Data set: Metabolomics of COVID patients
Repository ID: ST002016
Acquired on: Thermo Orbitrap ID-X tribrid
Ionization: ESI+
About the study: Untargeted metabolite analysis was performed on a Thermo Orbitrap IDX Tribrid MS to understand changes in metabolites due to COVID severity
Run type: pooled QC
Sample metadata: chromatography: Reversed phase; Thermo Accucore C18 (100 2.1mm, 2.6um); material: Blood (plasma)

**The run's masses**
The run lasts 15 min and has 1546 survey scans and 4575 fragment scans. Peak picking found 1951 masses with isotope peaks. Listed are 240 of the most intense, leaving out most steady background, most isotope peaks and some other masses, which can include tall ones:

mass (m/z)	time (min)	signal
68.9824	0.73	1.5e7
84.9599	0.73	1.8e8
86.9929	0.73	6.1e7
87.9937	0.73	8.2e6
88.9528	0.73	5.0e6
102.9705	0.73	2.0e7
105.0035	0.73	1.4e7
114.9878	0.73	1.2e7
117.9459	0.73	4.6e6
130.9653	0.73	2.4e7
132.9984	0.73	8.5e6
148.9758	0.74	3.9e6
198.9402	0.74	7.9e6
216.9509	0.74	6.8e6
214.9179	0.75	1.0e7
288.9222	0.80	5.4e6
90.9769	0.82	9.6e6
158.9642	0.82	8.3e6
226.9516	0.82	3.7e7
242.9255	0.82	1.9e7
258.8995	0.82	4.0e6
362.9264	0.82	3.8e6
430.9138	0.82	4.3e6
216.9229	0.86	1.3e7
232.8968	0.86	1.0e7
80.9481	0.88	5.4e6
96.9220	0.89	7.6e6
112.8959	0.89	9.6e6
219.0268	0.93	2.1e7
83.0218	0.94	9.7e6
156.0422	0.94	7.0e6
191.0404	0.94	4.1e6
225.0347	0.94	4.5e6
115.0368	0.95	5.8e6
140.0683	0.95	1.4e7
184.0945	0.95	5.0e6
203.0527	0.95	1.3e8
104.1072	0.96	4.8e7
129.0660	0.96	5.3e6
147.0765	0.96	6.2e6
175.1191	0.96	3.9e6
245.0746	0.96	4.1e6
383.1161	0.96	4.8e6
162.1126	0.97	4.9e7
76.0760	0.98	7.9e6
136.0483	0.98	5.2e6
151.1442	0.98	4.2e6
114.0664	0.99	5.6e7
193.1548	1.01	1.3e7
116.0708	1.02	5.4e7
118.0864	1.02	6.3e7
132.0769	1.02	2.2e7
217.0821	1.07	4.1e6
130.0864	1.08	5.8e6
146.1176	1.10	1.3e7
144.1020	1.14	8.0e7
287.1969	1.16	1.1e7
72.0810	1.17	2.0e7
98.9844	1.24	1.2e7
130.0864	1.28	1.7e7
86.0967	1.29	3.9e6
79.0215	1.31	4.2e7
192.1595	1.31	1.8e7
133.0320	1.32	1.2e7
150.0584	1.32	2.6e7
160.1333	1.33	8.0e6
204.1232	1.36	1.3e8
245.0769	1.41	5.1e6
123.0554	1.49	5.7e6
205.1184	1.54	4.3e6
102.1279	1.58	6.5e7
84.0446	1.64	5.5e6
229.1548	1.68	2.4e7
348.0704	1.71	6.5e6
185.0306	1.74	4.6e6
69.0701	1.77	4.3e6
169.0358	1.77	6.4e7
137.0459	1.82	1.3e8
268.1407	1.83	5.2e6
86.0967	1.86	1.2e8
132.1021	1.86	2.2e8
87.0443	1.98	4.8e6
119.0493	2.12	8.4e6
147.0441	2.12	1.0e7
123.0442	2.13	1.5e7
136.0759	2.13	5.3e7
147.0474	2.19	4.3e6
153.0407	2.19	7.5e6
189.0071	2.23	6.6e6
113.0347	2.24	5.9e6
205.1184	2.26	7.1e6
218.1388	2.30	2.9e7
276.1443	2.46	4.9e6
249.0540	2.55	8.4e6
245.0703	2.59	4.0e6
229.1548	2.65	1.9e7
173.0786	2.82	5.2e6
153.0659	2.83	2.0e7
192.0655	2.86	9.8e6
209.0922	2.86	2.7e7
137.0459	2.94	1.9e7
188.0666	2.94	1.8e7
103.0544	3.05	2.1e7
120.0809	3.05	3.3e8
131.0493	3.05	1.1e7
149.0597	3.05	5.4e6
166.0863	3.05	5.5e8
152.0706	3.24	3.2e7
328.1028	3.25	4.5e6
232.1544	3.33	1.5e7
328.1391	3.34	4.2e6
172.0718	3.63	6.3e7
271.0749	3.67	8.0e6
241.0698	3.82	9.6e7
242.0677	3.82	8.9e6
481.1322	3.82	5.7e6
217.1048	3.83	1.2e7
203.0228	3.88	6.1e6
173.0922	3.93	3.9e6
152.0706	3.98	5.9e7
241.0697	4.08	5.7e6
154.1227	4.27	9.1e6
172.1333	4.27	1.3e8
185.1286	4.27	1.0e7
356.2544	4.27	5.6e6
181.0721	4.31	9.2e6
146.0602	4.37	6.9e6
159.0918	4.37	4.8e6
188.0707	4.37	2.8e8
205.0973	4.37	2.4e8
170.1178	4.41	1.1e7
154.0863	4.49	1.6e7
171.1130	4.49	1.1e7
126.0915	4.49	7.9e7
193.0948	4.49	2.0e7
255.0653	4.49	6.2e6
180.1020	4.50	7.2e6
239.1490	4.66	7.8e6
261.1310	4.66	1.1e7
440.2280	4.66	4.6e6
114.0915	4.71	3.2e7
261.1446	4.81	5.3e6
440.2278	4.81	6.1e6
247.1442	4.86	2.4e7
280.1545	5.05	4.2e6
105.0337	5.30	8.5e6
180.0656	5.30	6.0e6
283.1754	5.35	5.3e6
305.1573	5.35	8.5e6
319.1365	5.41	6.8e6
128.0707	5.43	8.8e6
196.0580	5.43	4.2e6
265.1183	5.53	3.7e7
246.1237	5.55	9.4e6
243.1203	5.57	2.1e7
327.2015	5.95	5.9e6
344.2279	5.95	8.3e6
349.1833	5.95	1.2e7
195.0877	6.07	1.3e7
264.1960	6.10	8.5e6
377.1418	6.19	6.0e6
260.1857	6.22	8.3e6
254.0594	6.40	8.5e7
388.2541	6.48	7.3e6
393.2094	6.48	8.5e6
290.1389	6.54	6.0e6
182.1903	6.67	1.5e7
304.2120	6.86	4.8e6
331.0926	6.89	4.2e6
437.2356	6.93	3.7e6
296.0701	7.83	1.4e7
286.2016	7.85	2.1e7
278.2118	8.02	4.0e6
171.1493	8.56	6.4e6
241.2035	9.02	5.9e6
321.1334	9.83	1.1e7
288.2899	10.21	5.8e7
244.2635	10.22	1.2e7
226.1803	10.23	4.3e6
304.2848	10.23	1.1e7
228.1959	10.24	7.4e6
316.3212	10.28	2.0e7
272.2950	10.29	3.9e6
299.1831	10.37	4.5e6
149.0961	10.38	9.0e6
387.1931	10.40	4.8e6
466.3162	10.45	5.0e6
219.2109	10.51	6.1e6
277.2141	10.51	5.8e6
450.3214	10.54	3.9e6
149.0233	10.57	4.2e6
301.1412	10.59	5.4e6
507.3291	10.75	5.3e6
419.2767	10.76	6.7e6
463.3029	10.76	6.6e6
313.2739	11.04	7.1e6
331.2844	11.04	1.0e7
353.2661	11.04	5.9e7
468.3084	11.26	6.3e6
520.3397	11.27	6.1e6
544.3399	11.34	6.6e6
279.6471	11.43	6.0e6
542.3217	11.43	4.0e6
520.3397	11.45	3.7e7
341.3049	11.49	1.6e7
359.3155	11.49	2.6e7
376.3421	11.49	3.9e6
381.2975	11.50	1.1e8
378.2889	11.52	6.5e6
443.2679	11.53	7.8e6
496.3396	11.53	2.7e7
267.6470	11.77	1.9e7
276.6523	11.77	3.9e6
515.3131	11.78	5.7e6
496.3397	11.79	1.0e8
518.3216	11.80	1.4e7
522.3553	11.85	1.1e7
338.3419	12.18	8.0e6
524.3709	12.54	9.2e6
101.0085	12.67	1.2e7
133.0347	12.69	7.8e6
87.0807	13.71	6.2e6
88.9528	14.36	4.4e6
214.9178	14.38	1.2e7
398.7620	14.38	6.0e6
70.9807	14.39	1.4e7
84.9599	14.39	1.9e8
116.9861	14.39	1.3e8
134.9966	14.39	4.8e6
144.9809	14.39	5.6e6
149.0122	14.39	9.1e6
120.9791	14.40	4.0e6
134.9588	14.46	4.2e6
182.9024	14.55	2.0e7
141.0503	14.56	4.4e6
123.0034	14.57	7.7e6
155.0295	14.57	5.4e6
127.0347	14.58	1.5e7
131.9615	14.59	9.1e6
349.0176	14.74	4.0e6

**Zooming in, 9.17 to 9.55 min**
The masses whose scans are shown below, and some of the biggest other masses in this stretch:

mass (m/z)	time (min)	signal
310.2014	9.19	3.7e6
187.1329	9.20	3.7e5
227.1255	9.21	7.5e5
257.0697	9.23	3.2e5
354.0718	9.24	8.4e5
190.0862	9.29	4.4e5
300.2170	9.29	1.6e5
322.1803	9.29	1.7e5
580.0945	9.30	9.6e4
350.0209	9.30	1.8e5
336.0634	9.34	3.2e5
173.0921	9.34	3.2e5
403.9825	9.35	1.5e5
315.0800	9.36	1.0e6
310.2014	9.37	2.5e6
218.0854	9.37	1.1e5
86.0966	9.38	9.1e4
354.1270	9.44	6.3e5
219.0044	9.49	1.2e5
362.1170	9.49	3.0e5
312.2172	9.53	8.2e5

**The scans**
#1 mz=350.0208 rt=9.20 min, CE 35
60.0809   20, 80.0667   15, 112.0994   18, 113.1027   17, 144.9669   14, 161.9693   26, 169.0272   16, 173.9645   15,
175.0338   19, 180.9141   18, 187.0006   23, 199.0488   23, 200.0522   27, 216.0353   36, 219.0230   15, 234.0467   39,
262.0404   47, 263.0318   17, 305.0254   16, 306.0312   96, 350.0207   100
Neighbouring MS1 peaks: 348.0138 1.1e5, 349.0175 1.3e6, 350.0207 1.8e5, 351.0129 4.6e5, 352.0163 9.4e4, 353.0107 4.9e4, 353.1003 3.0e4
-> Precursor loses CO2 to 306.0312. Fragments with one fitting formula: 60.0809 C3H10N+.

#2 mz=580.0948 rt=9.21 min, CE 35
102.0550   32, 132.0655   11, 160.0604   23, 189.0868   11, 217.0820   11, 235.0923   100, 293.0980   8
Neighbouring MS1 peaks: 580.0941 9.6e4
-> Ranked ion formulas (unconfirmed): C16H28N3O16P2+, score 0.26. Fragments with one fitting formula: 160.0604 C6H10NO4+, 132.0655 C5H10NO3+, 102.0550 C4H8NO2+.

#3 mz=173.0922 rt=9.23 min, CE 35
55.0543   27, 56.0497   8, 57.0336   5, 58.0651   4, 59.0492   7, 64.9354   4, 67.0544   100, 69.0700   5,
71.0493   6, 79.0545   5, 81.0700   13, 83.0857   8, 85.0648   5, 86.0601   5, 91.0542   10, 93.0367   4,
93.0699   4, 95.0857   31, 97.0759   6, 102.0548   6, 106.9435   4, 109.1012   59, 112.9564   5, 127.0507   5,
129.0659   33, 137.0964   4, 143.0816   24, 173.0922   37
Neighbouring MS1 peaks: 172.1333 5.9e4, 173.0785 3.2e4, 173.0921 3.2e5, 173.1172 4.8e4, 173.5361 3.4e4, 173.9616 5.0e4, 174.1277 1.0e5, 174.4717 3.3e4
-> Ion formula probably C7H13N2O3+. (p = 0.82).
Fragment ions: 55.0543 = C4H7+; 56.0497 = C3H6N+; 57.0336 = C3H5O+; 58.0651 = C3H8N+; 59.0492 = C3H7O+; 67.0544 = C5H7+; 69.0700 = C5H9+; 71.0493 = C4H7O+; 79.0545 = C6H7+; 81.0700 = C6H9+; 83.0857 = C6H11+; 85.0648 = C5H9O+; 86.0601 = C4H8NO+; 97.0759 = C5H9N2+; 102.0548 = C4H8NO2+; 127.0507 = C5H7N2O2+; 129.0659 = C5H9N2O2+; 143.0816 = C6H11N2O2+; 173.0922 = C7H13N2O3+ precursor

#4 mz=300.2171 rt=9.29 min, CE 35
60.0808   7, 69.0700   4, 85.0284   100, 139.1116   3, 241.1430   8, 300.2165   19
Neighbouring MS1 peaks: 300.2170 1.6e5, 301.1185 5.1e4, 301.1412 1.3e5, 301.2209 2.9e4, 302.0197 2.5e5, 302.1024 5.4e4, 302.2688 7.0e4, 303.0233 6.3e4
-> Lipid: CAR 9:1 (C16H29NO4, [M+H]+).
Fragment ions: 60.0808 = C3H10N+; 69.0700 = C5H9+; 85.0284 = C4H5O2+; 241.1430 = C13H21O4+; 300.2165 = C16H30NO4+ precursor

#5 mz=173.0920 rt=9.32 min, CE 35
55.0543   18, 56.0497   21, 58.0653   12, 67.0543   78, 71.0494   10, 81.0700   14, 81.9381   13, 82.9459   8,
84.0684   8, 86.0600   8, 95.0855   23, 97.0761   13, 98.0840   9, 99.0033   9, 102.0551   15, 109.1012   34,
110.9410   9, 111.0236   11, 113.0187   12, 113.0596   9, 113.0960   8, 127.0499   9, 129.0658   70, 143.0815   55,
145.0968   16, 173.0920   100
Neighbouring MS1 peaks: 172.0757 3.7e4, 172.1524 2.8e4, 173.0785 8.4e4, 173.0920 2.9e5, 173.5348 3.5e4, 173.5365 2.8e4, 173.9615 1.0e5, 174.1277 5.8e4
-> Ion formula probably C7H13N2O3+. (p = 0.82).
Fragment ions: 55.0543 = C4H7+; 56.0497 = C3H6N+; 58.0653 = C3H8N+; 67.0543 = C5H7+; 71.0494 = C4H7O+; 81.0700 = C6H9+; 86.0600 = C4H8NO+; 97.0761 = C5H9N2+; 102.0551 = C4H8NO2+; 113.0596 = C6H9O2+; 127.0499 = C5H7N2O2+; 129.0658 = C5H9N2O2+; 143.0815 = C6H11N2O2+; 145.0968 = C6H13N2O2+; 173.0920 = C7H13N2O3+ precursor

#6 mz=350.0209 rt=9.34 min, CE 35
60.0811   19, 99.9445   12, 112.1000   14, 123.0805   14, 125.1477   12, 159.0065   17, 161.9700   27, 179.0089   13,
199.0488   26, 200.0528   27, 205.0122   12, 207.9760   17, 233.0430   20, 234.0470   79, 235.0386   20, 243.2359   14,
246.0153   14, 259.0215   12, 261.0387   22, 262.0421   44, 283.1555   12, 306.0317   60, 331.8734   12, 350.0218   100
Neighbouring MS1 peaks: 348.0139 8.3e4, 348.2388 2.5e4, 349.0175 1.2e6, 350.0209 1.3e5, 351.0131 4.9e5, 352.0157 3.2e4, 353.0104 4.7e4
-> Precursor loses CO2 to 306.0317. Fragments with one fitting formula: 123.0805 C8H11O+, 60.0811 C3H10N+.

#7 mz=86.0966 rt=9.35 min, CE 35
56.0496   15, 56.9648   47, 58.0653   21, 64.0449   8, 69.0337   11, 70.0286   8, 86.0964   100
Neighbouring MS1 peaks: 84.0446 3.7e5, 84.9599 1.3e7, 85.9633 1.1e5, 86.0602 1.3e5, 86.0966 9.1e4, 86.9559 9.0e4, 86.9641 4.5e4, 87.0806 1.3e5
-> Precursor loses C2H4 to 58.0653. Fragments with one fitting formula: 58.0653 C3H8N+, 56.0496 C3H6N+. The spectrum may be mixed.

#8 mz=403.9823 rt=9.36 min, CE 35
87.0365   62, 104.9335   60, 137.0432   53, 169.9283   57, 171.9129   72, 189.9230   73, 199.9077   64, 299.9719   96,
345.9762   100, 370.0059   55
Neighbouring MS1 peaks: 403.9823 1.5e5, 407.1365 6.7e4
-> Likely inorganic or metal-containing ion. (p = 0.65)

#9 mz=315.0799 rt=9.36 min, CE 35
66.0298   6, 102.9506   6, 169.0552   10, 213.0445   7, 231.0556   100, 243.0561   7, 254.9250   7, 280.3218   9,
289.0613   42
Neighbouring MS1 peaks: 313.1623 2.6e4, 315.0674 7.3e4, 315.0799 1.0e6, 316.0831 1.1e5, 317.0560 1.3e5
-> Ion formula C10H16N2NaO8+; adduct and structure open. A better scan would help confirm this. Some main peaks are unassigned, so the spectrum may be mixed.

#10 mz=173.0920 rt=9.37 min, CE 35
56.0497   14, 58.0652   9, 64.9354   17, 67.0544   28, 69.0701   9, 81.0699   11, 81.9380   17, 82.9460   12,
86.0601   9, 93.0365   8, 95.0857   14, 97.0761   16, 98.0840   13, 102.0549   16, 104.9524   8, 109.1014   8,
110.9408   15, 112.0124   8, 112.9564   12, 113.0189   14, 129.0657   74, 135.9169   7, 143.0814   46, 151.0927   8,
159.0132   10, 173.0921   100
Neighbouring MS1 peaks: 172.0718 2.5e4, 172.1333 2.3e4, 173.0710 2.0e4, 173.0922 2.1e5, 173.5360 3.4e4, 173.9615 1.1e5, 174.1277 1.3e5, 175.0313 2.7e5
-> Ion formula probably C7H13N2O3+. (p = 0.82).
Fragment ions: 56.0497 = C3H6N+; 58.0652 = C3H8N+; 67.0544 = C5H7+; 69.0701 = C5H9+; 81.0699 = C6H9+; 86.0601 = C4H8NO+; 97.0761 = C5H9N2+; 102.0549 = C4H8NO2+; 129.0657 = C5H9N2O2+; 143.0814 = C6H11N2O2+; 173.0921 = C7H13N2O3+ precursor

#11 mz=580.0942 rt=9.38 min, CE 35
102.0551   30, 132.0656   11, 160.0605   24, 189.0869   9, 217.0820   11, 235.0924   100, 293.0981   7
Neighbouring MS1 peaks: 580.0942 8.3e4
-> Ranked ion formulas (unconfirmed): C16H28N3O16P2+, score 0.49. Fragments with one fitting formula: 160.0605 C6H10NO4+, 132.0656 C5H10NO3+, 102.0551 C4H8NO2+.

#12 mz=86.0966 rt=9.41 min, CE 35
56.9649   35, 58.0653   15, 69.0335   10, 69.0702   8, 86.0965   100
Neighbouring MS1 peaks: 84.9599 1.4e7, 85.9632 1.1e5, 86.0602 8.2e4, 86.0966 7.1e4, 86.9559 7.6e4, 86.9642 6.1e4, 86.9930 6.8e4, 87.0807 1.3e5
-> Ion formula probably C5H12N+. This spectrum alone may not be enough to confirm it. The spectrum may be mixed.

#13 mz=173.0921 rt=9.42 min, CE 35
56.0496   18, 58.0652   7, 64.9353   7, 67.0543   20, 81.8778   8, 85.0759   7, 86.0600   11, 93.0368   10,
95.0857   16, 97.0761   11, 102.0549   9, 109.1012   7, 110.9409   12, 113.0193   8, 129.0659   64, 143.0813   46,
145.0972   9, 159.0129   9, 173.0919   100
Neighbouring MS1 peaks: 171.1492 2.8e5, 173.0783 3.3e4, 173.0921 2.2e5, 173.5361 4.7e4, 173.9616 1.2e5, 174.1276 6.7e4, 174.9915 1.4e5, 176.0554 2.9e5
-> Ion formula probably C7H13N2O3+. (p = 0.82).
Fragment ions: 56.0496 = C3H6N+; 58.0652 = C3H8N+; 67.0543 = C5H7+; 85.0759 = C4H9N2+; 86.0600 = C4H8NO+; 97.0761 = C5H9N2+; 102.0549 = C4H8NO2+; 129.0659 = C5H9N2O2+; 143.0813 = C6H11N2O2+; 145.0972 = C6H13N2O2+; 173.0919 = C7H13N2O3+ precursor

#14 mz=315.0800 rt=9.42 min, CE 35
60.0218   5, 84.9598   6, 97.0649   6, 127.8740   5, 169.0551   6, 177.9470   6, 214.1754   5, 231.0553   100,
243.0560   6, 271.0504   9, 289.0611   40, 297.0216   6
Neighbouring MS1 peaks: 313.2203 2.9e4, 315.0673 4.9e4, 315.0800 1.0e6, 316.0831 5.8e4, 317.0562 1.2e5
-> Ion formula C10H16N2NaO8+; adduct and structure open. A better scan would help confirm this. Some main peaks are unassigned, so the spectrum may be mixed.

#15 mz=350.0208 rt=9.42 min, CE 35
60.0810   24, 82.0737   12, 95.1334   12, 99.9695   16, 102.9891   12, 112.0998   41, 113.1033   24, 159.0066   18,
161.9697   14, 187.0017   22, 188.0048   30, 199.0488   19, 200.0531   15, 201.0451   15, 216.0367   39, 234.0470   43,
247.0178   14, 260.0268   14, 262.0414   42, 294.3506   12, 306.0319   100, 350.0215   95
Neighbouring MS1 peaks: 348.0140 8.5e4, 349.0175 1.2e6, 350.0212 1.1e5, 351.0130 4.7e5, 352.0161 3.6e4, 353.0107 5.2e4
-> Ranked ion formulas (unconfirmed): C15H7F3N3O2S+, score 0.91. If C15H7F3N3O2S+: assigned ions: 306.0319 C14H7F3N3S+, 216.0367 C11H4F2N3+. Precursor loses CO2 to 306.0319.

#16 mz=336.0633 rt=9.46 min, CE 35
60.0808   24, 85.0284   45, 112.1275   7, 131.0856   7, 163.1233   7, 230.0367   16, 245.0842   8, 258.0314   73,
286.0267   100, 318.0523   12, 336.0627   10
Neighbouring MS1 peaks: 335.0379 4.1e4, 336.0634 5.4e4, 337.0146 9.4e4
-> [M+H]+ of C16H14ClNO5; a weak lead is COC(=O)c1c(C)nc(CO)c(C(=O)O)c1-c1ccccc1Cl or something close to it. (p = 0.50).
Fragment ions: 85.0284 = C4H5O2+; 131.0856 = C10H11+; 230.0367 = C13H9ClNO+; 258.0314 = C14H9ClNO2+; 286.0267 = C15H9ClNO3+; 318.0523 = C16H13ClNO4+; 336.0627 = C16H15ClNO5+ precursor
Possible structures for C16H14ClNO5 [M+H]+ (probability): 0.41 COC(=O)c1c(C)nc(CO)c(C(=O)O)c1-c1ccccc1Cl; 0.59 not listed

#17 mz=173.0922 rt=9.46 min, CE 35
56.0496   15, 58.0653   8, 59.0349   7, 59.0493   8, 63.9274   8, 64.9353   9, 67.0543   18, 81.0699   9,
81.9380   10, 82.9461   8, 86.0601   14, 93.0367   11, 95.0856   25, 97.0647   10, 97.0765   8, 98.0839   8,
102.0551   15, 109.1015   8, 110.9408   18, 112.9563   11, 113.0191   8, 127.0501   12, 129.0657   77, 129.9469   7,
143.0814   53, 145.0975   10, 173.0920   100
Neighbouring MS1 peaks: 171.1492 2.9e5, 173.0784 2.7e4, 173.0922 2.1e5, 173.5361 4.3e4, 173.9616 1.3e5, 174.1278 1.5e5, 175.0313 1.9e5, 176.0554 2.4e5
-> Ion formula probably C7H13N2O3+. (p = 0.82).
Fragment ions: 56.0496 = C3H6N+; 58.0653 = C3H8N+; 59.0493 = C3H7O+; 67.0543 = C5H7+; 81.0699 = C6H9+; 86.0601 = C4H8NO+; 97.0647 = C6H9O+; 97.0765 = C5H9N2+; 102.0551 = C4H8NO2+; 127.0501 = C5H7N2O2+; 129.0657 = C5H9N2O2+; 143.0814 = C6H11N2O2+; 145.0975 = C6H13N2O2+; 173.0920 = C7H13N2O3+ precursor

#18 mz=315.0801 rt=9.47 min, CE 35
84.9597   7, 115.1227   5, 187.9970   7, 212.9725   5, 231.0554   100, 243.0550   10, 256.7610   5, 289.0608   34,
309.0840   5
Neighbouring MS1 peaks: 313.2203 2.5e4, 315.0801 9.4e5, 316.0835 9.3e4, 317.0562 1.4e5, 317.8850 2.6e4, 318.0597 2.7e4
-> Ion formula C10H16N2NaO8+; adduct and structure open. A better scan would help confirm this. Some main peaks are unassigned, so the spectrum may be mixed.

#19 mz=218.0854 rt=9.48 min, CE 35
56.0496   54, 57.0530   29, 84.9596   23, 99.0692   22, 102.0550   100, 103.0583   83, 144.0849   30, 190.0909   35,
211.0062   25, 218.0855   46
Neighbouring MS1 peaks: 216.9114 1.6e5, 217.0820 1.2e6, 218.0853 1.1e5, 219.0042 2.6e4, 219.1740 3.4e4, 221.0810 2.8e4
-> Ion formula C8H13N2O5+; adduct and structure open. The selected precursor is its M+1 isotope peak.

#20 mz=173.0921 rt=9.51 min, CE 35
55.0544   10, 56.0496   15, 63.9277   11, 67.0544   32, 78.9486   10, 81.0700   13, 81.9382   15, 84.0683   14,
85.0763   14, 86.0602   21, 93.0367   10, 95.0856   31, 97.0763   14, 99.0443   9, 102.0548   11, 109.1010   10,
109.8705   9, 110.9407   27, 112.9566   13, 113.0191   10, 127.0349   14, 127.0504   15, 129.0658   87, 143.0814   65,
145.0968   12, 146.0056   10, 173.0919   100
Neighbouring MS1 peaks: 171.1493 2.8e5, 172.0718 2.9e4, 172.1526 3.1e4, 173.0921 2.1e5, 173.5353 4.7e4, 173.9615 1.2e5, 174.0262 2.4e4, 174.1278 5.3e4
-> Ion formula probably C7H13N2O3+. (p = 0.82).
Fragment ions: 55.0544 = C4H7+; 56.0496 = C3H6N+; 67.0544 = C5H7+; 81.0700 = C6H9+; 85.0763 = C4H9N2+; 86.0602 = C4H8NO+; 97.0763 = C5H9N2+; 99.0443 = C5H7O2+; 102.0548 = C4H8NO2+; 127.0504 = C5H7N2O2+; 129.0658 = C5H9N2O2+; 143.0814 = C6H11N2O2+; 145.0968 = C6H13N2O2+; 173.0919 = C7H13N2O3+ precursor

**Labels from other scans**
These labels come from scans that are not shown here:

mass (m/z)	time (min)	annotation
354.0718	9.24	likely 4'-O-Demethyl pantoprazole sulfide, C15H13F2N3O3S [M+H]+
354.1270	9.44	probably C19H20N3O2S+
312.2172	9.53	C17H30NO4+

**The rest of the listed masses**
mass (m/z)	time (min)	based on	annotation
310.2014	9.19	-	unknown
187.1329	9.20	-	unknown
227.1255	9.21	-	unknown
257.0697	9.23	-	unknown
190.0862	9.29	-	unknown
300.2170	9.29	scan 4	CAR 9:1, C16H29NO4 [M+H]+
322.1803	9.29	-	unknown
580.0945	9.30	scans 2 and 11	unknown
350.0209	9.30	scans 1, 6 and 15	unknown
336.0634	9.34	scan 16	tentatively COC(=O)c1c(C)nc(CO)c(C(=O)O)c1-c1ccccc1Cl or an isomer, C16H14ClNO5 [M+H]+
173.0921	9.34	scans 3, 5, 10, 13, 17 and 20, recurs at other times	tentatively C7H13N2O3+ (perhaps background, or a peak's tail)
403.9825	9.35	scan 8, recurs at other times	probably an inorganic or metal-containing ion (perhaps background, or a peak's tail)
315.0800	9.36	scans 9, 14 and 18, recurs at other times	probably C10H16N2NaO8+ (the spectrum may be mixed) (perhaps background, or a peak's tail)
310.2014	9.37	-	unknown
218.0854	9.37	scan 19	perhaps an isotope peak of C8H13N2O5+
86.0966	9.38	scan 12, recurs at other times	tentatively C5H12N+ (the spectrum may be mixed) (perhaps background, or a peak's tail)
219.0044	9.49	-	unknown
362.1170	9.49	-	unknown